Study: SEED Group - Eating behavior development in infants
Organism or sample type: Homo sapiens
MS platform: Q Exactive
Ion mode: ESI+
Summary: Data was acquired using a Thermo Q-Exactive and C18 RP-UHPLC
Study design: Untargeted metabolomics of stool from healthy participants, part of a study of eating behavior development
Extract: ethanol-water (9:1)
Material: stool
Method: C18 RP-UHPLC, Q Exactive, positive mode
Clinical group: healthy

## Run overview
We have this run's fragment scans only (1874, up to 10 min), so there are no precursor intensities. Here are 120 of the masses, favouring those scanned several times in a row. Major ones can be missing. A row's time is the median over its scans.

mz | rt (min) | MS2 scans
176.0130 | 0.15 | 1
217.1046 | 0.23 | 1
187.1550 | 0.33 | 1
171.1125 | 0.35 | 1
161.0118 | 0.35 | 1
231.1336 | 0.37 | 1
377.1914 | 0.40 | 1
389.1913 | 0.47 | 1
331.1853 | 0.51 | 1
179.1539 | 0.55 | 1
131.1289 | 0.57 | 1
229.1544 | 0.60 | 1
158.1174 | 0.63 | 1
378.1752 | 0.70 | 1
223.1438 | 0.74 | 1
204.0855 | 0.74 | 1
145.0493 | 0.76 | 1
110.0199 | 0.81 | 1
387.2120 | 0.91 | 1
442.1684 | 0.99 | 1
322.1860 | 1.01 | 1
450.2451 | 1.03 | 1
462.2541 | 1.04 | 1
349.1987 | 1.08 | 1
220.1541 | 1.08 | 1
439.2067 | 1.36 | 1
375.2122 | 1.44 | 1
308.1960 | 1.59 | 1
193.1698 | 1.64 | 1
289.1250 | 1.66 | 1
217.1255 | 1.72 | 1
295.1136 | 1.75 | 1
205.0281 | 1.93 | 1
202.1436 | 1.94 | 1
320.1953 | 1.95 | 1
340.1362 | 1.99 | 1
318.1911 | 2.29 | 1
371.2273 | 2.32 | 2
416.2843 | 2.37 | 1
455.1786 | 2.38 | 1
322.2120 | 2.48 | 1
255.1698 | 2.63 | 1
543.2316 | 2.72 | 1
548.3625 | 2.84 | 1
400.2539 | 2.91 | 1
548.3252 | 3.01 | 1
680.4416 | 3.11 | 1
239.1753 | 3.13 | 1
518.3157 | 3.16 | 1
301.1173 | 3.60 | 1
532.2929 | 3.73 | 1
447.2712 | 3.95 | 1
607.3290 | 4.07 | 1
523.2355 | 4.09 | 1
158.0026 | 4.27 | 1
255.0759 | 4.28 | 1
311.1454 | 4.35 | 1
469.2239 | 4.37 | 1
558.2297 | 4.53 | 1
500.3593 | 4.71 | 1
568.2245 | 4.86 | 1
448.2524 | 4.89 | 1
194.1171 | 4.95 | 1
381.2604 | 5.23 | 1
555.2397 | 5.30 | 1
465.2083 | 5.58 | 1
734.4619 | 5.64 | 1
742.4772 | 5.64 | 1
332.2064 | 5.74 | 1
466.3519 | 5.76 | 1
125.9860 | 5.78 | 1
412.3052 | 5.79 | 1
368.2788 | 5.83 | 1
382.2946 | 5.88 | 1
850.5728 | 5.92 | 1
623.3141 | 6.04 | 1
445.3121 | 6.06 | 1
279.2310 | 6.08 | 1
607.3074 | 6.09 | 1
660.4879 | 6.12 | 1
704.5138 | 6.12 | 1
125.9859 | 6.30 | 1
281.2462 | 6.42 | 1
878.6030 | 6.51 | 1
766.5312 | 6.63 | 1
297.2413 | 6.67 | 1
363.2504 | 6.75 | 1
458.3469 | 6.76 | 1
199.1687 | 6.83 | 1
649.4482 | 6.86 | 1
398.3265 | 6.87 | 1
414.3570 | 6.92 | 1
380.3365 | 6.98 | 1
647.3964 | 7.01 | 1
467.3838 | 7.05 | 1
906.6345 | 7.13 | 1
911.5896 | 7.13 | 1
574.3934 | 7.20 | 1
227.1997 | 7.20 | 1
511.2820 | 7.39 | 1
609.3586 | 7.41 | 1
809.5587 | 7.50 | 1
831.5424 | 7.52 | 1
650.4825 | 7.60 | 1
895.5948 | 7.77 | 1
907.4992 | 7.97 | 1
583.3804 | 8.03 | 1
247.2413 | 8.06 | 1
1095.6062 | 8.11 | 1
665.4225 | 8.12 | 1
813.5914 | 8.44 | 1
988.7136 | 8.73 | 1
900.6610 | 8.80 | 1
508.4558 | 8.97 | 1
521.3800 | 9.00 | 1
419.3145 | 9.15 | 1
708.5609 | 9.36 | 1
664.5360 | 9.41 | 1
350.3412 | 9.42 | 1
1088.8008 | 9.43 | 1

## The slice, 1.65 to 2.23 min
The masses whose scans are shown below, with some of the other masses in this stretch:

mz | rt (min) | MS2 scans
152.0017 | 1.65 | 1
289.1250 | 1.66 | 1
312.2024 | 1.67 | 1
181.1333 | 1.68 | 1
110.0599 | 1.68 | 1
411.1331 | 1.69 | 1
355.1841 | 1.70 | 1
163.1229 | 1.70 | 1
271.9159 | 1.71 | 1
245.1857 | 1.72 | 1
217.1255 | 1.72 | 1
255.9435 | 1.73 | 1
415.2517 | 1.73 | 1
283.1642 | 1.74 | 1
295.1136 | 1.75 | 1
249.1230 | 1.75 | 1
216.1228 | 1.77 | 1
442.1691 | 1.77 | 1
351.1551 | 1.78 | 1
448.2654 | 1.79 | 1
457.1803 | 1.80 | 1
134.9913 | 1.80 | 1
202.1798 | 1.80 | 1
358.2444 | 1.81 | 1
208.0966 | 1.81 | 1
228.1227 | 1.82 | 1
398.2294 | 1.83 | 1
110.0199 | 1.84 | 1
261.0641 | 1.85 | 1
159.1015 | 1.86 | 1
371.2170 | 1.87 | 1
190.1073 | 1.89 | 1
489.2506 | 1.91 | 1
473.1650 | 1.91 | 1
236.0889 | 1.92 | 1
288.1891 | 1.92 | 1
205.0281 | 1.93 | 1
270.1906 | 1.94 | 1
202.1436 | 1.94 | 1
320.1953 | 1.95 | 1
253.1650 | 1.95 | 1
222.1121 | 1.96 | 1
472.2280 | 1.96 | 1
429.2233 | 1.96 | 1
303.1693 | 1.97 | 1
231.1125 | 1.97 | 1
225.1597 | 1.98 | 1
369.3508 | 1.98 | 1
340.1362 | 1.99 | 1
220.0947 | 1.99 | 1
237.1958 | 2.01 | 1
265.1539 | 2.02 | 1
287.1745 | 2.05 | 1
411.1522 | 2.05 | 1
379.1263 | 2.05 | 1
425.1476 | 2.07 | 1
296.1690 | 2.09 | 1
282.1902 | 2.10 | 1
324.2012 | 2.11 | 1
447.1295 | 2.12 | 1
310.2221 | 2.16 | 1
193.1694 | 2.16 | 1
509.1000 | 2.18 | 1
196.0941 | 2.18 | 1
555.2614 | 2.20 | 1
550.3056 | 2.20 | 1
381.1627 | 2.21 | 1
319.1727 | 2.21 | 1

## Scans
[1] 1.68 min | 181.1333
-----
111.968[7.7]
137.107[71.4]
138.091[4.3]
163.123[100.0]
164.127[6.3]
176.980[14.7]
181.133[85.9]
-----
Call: The ion is C10H17N2O+. Estimated probability 0.99.
Fragment ions: 137.107 = C8H13N2+ (C2H4O lost); 138.091 = C8H12NO+ (C2H5N lost); 163.123 = C10H15N2+ (H2O lost); 181.133 = C10H17N2O+ (precursor)

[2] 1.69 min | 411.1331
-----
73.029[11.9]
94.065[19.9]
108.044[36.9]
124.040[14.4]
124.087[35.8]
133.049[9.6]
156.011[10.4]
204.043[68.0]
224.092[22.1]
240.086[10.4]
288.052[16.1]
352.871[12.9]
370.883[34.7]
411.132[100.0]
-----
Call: Ion C17H23N4O6S+, likely [M+H]+ of C17H22N4O6S; structure open. Estimated probability 0.90. Likely class: Benzene and substituted derivatives.
Fragment ions: 73.029 = C3H5O2+; 94.065 = C6H8N+; 108.044 = C6H6NO+; 124.040 = C6H6NO2+; 124.087 = C6H10N3+; 133.049 = C5H9O4+; 156.011 = C6H6NO2S+; 224.092 = C11H14NO4+; 240.086 = C11H14NO5+; 288.052 = C11H14NO6S+; 411.132 = C17H23N4O6S+ (precursor)
Chance of each structure for C17H22N4O6S [M+H]+: Cc1cc(C)nc(NS(=O)(=O)c2ccc(NC3OCC(O)C(O)C3O)cc2)n1 (in silico) (20%); not listed (80%)

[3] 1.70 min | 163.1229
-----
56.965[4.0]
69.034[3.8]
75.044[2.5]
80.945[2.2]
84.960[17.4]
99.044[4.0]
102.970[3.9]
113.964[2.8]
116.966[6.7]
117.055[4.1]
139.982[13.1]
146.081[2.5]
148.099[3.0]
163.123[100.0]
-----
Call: Tentative composition C10H15N2+. This ion alone may not settle the call.

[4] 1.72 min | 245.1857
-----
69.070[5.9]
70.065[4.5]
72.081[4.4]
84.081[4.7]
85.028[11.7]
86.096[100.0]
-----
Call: [M+H]+ of C12H24N2O3. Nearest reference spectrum Leucylleucine, CC(C)CC(N)C(=O)NC(CC(C)C)C(=O)O; the fit is partial, so an isomer is as likely. The isomer H-Leu-Ile-OH (CCC(C)C(NC(=O)C(N)CC(C)C)C(=O)O) fits about as well. Belongs to Organic acids and derivatives > Carboxylic acids and derivatives.
Fragment ions: 70.065 = C4H8N+; 72.081 = C4H10N+; 84.081 = C5H10N+; 86.096 = C5H12N+

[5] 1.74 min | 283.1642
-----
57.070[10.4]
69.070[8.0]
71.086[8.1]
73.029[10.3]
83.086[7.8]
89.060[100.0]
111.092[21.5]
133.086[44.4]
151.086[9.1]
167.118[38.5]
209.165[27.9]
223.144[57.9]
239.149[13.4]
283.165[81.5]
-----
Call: Tentative composition C14H23N2O4+. This ion alone may not settle the call. Estimated probability 0.87.
Fragment ions: 57.070 = C4H9+; 69.070 = C5H9+; 71.086 = C5H11+; 73.029 = C3H5O2+; 83.086 = C6H11+; 111.092 = C6H11N2+; 151.086 = C8H11N2O+; 167.118 = C9H15N2O+; 209.165 = C12H21N2O+ (C2H2O3 lost); 223.144 = C12H19N2O2+ (C2H4O2 lost); 283.165 = C14H23N2O4+ (precursor)

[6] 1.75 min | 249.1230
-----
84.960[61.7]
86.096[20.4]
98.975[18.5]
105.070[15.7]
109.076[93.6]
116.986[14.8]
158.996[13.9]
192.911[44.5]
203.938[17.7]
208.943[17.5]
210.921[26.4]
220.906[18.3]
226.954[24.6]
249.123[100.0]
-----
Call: Tentative composition C13H17N2O3+.

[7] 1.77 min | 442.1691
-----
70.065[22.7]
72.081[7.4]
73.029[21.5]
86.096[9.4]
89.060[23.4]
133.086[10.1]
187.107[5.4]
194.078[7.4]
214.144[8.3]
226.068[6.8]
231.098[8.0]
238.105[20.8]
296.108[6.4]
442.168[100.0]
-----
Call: Tentative composition C19H25N5NaO6+. This ion alone may not settle the call. Estimated probability 0.78.
Fragment ions: 70.065 = C4H8N+; 72.081 = C4H10N+; 73.029 = C3H5O2+; 86.096 = C5H12N+; 89.060 = C4H9O2+; 187.107 = C8H15N2O3+; 214.144 = C11H20NO3+; 296.108 = C10H17N4NaO5+•; 442.168 = C19H25N5NaO6+ (precursor)

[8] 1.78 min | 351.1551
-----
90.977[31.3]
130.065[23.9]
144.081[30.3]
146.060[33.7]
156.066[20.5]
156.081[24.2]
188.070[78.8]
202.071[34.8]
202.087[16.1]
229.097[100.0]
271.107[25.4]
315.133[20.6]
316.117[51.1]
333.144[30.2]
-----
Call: Ion C17H23N2O6+, likely [M+H]+ of C17H22N2O6; structure open. Estimated probability 0.99.
Fragment ions: 130.065 = C9H8N+; 144.081 = C10H10N+; 146.060 = C9H8NO+; 156.066 = C7H10NO3+; 156.081 = C11H10N+; 188.070 = C11H10NO2+; 202.071 = C8H12NO5+; 202.087 = C12H12NO2+; 229.097 = C13H13N2O2+; 271.107 = C15H15N2O3+; 315.133 = C17H19N2O4+ (2 H2O lost); 316.117 = C17H18NO5+ (H2O + NH3 lost); 333.144 = C17H21N2O5+ (H2O lost)

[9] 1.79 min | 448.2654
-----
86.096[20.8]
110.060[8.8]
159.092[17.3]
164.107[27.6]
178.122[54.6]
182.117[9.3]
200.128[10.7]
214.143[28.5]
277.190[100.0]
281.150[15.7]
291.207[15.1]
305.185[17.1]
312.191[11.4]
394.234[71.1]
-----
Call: Precursor loses 3 H2O to 394.234. By mass alone: 159.092 C10H11N2+, 86.096 C5H12N+.

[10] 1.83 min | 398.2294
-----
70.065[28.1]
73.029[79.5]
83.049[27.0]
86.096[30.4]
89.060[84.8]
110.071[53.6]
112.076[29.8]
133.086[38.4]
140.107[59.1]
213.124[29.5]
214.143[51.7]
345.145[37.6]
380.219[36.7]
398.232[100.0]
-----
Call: Precursor loses H2O to 380.219. By mass alone: 140.107 C8H14NO+, 89.060 C4H9O2+, 86.096 C5H12N+, 73.029 C3H5O2+, 70.065 C4H8N+. Formula candidates: C19H32N3O6+ 0.11.

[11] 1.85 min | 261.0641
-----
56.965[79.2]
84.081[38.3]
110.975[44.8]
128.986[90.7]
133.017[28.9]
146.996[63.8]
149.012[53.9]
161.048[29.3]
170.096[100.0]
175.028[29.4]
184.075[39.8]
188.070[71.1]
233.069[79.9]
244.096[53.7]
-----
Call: Precursor loses CO to 233.069. By mass alone: 84.081 C5H10N+.

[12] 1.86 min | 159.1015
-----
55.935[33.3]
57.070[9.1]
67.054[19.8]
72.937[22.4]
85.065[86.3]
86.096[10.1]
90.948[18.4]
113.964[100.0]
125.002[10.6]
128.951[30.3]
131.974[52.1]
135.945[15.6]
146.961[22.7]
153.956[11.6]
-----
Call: By mass alone: 86.096 C5H12N+, 67.054 C5H7+, 57.070 C4H9+.

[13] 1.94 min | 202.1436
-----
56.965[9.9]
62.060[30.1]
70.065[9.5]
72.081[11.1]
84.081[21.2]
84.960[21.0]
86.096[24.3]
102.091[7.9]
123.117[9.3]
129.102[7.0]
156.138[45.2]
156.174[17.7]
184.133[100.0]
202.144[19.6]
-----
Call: Ion C10H20NO3+, likely [M+H]+ of C10H19NO3; structure open. Estimated probability 0.91. Likely class: Carboxylic acids and derivatives.
Fragment ions: 62.060 = C2H8NO+; 70.065 = C4H8N+; 72.081 = C4H10N+; 84.081 = C5H10N+; 86.096 = C5H12N+; 102.091 = C5H12NO+; 123.117 = C9H15+ (CH5NO3 lost); 156.138 = C9H18NO+ (CH2O2 lost); 184.133 = C10H18NO2+ (H2O lost); 202.144 = C10H20NO3+ (precursor)

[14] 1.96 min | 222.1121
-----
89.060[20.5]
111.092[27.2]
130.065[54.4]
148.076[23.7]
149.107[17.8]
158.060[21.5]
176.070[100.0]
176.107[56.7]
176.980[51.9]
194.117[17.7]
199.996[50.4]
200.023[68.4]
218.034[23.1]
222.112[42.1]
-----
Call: The ion is C12H16NO3+. Estimated probability 0.94.
Fragment ions: 130.065 = C9H8N+ (C3H8O3 lost); 148.076 = C9H10NO+ (C3H6O2 lost); 158.060 = C10H8NO+; 176.070 = C10H10NO2+ (C2H6O lost); 176.107 = C11H14NO+ (CH2O2 lost); 194.117 = C11H16NO2+ (CO lost); 222.112 = C12H16NO3+ (precursor)

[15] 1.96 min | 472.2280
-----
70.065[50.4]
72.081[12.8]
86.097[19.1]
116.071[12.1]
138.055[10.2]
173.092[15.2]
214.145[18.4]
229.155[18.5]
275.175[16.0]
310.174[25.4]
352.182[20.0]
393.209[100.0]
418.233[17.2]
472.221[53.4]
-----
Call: By mass alone: 116.071 C5H10NO2+, 86.097 C5H12N+, 72.081 C4H10N+, 70.065 C4H8N+.

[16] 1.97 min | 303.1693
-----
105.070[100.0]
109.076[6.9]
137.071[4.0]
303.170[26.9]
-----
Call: Tentative composition C17H23N2O3+. Estimated probability 0.64.
Fragment ions: 105.070 = C8H9+; 109.076 = C6H9N2+; 137.071 = C7H9N2O+; 303.170 = C17H23N2O3+ (precursor)

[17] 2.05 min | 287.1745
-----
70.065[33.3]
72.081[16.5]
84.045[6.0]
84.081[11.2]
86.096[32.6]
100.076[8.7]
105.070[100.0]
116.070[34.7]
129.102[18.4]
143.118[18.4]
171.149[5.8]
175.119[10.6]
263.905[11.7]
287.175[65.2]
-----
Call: Ion C17H23N2O2+, likely [M+H]+ of C17H22N2O2; structure open. Estimated probability 0.83.
Fragment ions: 70.065 = C4H8N+; 72.081 = C4H10N+; 84.045 = C4H6NO+; 84.081 = C5H10N+; 86.096 = C5H12N+; 100.076 = C5H10NO+; 105.070 = C8H9+; 116.070 = C5H10NO2+; 129.102 = C6H13N2O+; 143.118 = C7H15N2O+; 171.149 = C9H19N2O+; 287.175 = C17H23N2O2+ (precursor)

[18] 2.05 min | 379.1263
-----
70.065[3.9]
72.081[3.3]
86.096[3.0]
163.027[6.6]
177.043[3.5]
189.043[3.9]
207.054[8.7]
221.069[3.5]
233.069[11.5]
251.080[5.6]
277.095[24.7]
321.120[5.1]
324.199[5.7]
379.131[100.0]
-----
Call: Reads as metal adduct ion. Estimated probability 0.53.

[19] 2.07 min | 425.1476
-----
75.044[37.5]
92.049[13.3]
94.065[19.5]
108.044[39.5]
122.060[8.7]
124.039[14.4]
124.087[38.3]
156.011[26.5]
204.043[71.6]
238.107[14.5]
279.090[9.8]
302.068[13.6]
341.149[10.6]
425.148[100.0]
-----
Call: Ion C18H25N4O6S+, likely [M+H]+ of C18H24N4O6S; structure open. Estimated probability 0.89.
Fragment ions: 75.044 = C3H7O2+; 92.049 = C6H6N+; 94.065 = C6H8N+; 108.044 = C6H6NO+; 122.060 = C7H8NO+; 124.039 = C6H6NO2+; 124.087 = C6H10N3+; 156.011 = C6H6NO2S+; 238.107 = C12H16NO4+; 279.090 = C12H15N4O2S+; 302.068 = C12H16NO6S+; 425.148 = C18H25N4O6S+ (precursor)
Chance of each structure for C18H24N4O6S [M+H]+: Cc1cc(C)nc(NS(=O)(=O)c2ccc(NC3OC(C)C(O)C(O)C3O)cc2)n1 (in silico) (21%); not listed (79%)

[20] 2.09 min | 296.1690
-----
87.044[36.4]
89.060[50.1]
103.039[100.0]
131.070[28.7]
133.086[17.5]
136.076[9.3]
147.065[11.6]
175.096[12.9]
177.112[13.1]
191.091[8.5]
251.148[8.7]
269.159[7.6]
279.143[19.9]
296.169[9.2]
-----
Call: Tentatively 1,4,7,10,13,16-hexaoxacyclooctadecan-2-one, O=C1COCCOCCOCCOCCOCCO1 (C12H22O7, [M+NH4]+). Estimated probability 0.66.
Fragment ions: 87.044 = C4H7O2+; 89.060 = C4H9O2+; 103.039 = C4H7O3+; 131.070 = C6H11O3+; 147.065 = C6H11O4+; 175.096 = C8H15O4+; 177.112 = C8H17O4+; 191.091 = C8H15O5+; 251.148 = C11H23O6+ (CH3NO lost); 269.159 = C11H25O7+ (HCN lost); 279.143 = C12H23O7+ (NH3 lost); 296.169 = C12H26NO7+ (precursor)
Chance of each structure for C12H22O7 [M+NH4]+: 1,4,7,10,13,16-hexaoxacyclooctadecan-2-one, O=C1COCCOCCOCCOCCOCCO1 (66%); not listed (34%)

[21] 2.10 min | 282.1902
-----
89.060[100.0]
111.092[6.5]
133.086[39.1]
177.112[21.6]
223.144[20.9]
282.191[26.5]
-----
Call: [M+NH4]+ of C12H24O6, probably 18-Crown-6, C1COCCOCCOCCOCCOCCO1. Estimated probability 0.78. Likely class: Organooxygen compounds.
Fragment ions: 89.060 = C4H9O2+; 177.112 = C8H17O4+; 282.191 = C12H28NO6+ (precursor)
Chance of each structure for C12H24O6 [M+NH4]+: 18-Crown-6, C1COCCOCCOCCOCCOCCO1 (78%); not listed (22%)

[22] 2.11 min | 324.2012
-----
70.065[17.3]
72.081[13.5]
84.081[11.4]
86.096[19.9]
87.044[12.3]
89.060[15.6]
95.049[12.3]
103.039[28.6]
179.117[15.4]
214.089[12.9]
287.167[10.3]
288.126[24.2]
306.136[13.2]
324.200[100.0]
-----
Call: By mass alone: 103.039 C4H7O3+, 89.060 C4H9O2+, 87.044 C4H7O2+, 86.096 C5H12N+, 84.081 C5H10N+, 72.081 C4H10N+, 70.065 C4H8N+.

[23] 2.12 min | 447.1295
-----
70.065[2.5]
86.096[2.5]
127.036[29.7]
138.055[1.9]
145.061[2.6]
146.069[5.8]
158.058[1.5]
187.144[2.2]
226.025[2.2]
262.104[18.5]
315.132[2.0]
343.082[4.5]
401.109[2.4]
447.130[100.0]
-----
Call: Elutes with scan 19, and together they fit one molecule, C18H24N4O6S, as [M+H]+ there and [M+Na]+ here. The ion is then C18H24N4NaO6S+.
Fragment ions: 70.065 = C4H8N+; 86.096 = C5H12N+; 127.036 = C4H8NaO3+; 138.055 = C7H8NO2+; 145.061 = C5H9N2O3+; 146.069 = C6H9N3Na+; 158.058 = C8H9NNaO+; 187.144 = C9H19N2O2+; 343.082 = C14H16N4NaO3S+; 447.130 = C18H24N4NaO6S+ (precursor)

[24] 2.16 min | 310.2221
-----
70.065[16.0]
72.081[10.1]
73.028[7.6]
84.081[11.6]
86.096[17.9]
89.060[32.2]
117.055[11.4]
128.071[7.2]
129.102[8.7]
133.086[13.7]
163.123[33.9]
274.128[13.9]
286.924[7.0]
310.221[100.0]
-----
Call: Tentative composition C14H32NO6+. A better scan would help confirm this. Estimated probability 0.74.
Fragment ions: 70.065 = C4H8N+; 72.081 = C4H10N+; 73.028 = C3H5O2+; 84.081 = C5H10N+; 86.096 = C5H12N+; 89.060 = C4H9O2+; 117.055 = C5H9O3+; 128.071 = C6H10NO2+; 310.221 = C14H32NO6+ (precursor)

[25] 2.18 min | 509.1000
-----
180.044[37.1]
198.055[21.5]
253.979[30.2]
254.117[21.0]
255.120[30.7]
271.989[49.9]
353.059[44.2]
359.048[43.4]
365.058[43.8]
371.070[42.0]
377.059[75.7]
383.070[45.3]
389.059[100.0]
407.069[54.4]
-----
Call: Precursor loses C5H8O4 to 377.059. Formula candidates: C25H21N2O8S+ 0.30.

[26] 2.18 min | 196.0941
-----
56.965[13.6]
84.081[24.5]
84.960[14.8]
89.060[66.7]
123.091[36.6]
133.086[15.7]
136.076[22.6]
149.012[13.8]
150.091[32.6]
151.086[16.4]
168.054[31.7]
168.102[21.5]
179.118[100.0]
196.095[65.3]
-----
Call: The ion is C8H15NNaO3+. This ion alone may not settle the call.

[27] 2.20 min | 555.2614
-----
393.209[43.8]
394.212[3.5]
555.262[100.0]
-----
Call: Ion C22H44NaO14+, likely [M+Na]+ of C22H44O14; structure open. Estimated probability 0.78.
Fragment ions: 393.209 = C16H34NaO9+; 555.262 = C22H44NaO14+ (precursor)
Chance of each structure for C22H44O14 [M+Na]+: OCCOCCOCCOCCOCCOCCOCCOCCOC1OC(CO)C(O)C(O)C1O (in silico) (18%); not listed (82%)

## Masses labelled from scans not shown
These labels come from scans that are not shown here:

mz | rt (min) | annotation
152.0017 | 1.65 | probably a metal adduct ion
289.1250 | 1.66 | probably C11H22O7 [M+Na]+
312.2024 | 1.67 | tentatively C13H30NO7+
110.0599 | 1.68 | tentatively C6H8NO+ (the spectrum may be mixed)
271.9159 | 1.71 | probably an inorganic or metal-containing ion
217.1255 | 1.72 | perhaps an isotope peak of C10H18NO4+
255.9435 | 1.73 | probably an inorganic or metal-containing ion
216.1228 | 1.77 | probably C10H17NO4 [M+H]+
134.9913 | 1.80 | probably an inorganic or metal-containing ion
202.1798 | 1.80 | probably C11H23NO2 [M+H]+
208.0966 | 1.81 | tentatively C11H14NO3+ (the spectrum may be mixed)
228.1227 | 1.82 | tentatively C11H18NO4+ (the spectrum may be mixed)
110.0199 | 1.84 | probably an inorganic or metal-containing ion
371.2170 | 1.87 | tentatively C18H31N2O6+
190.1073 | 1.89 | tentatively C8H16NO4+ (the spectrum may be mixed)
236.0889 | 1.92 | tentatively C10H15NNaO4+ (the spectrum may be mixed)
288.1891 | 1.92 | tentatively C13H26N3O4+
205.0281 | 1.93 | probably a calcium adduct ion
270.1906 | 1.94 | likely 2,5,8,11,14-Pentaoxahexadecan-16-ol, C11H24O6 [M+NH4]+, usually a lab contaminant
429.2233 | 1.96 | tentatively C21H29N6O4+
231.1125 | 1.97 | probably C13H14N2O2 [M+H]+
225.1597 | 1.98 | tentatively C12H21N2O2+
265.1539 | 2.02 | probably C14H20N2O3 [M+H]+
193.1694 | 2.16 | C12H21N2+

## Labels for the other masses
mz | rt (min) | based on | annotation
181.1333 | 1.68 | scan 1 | C10H17N2O+
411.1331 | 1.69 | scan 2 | probably C17H22N4O6S [M+H]+
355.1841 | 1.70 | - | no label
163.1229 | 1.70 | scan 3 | tentatively C10H15N2+
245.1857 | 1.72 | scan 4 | tentatively Leucylleucine or an isomer, C12H24N2O3 [M+H]+
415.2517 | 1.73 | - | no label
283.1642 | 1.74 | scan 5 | tentatively C14H23N2O4+
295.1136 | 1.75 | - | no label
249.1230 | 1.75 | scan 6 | tentatively C13H17N2O3+
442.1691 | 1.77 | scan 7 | tentatively C19H25N5NaO6+
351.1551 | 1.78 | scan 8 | probably C17H22N2O6 [M+H]+
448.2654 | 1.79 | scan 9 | no label
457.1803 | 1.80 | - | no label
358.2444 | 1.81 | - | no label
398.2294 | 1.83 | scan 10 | no label
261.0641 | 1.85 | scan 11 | no label
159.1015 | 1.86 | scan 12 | no label
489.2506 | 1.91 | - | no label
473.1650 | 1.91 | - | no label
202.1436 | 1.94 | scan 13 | probably C10H19NO3 [M+H]+
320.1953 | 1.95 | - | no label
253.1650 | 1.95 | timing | probably [M+H]+ of the molecule that gives 270.1906 (likely 2,5,8,11,14-Pentaoxahexadecan-16-ol), usually a lab contaminant
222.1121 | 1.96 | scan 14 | C12H16NO3+
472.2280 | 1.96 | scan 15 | no label
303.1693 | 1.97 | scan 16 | tentatively C17H23N2O3+
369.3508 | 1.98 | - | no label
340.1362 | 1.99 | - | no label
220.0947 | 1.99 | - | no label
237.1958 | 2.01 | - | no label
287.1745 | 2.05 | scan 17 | probably C17H22N2O2 [M+H]+
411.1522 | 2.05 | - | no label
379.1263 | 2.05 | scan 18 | probably a metal adduct ion
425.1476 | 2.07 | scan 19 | probably C18H24N4O6S [M+H]+
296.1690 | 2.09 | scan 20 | tentatively 1,4,7,10,13,16-hexaoxacyclooctadecan-2-one, C12H22O7 [M+NH4]+, usually a lab contaminant
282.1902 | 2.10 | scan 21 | likely 18-Crown-6, C12H24O6 [M+NH4]+, usually a lab contaminant
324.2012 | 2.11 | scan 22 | no label
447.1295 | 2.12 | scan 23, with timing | probably [M+Na]+ of the molecule that gives 425.1476 (C18H24N4O6S)
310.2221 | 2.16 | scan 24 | tentatively C14H32NO6+
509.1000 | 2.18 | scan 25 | no label
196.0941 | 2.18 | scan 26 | probably C8H15NNaO3+
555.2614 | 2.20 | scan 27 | probably C22H44O14 [M+Na]+, in a PEG-type series, so probably a contaminant
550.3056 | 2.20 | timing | probably [M+NH4]+ of the molecule that gives 555.2614 (C22H44O14), in a PEG-type series, so probably a contaminant
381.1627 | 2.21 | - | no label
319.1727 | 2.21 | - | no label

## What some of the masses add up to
- At 1.94 min, 2 masses probably come from one molecule, likely 2,5,8,11,14-Pentaoxahexadecan-16-ol (C11H24O6), usually a lab contaminant: 270.1906 [M+NH4]+ and 253.1650 [M+H]+.
- At 2.07 min, 2 masses probably come from one molecule, C18H24N4O6S: 425.1476 [M+H]+ and 447.1295 [M+Na]+.
- At 2.20 min, 2 masses probably come from one molecule, C22H44O14, in a PEG-type series, so probably a contaminant: 555.2614 [M+Na]+ and 550.3056 [M+NH4]+.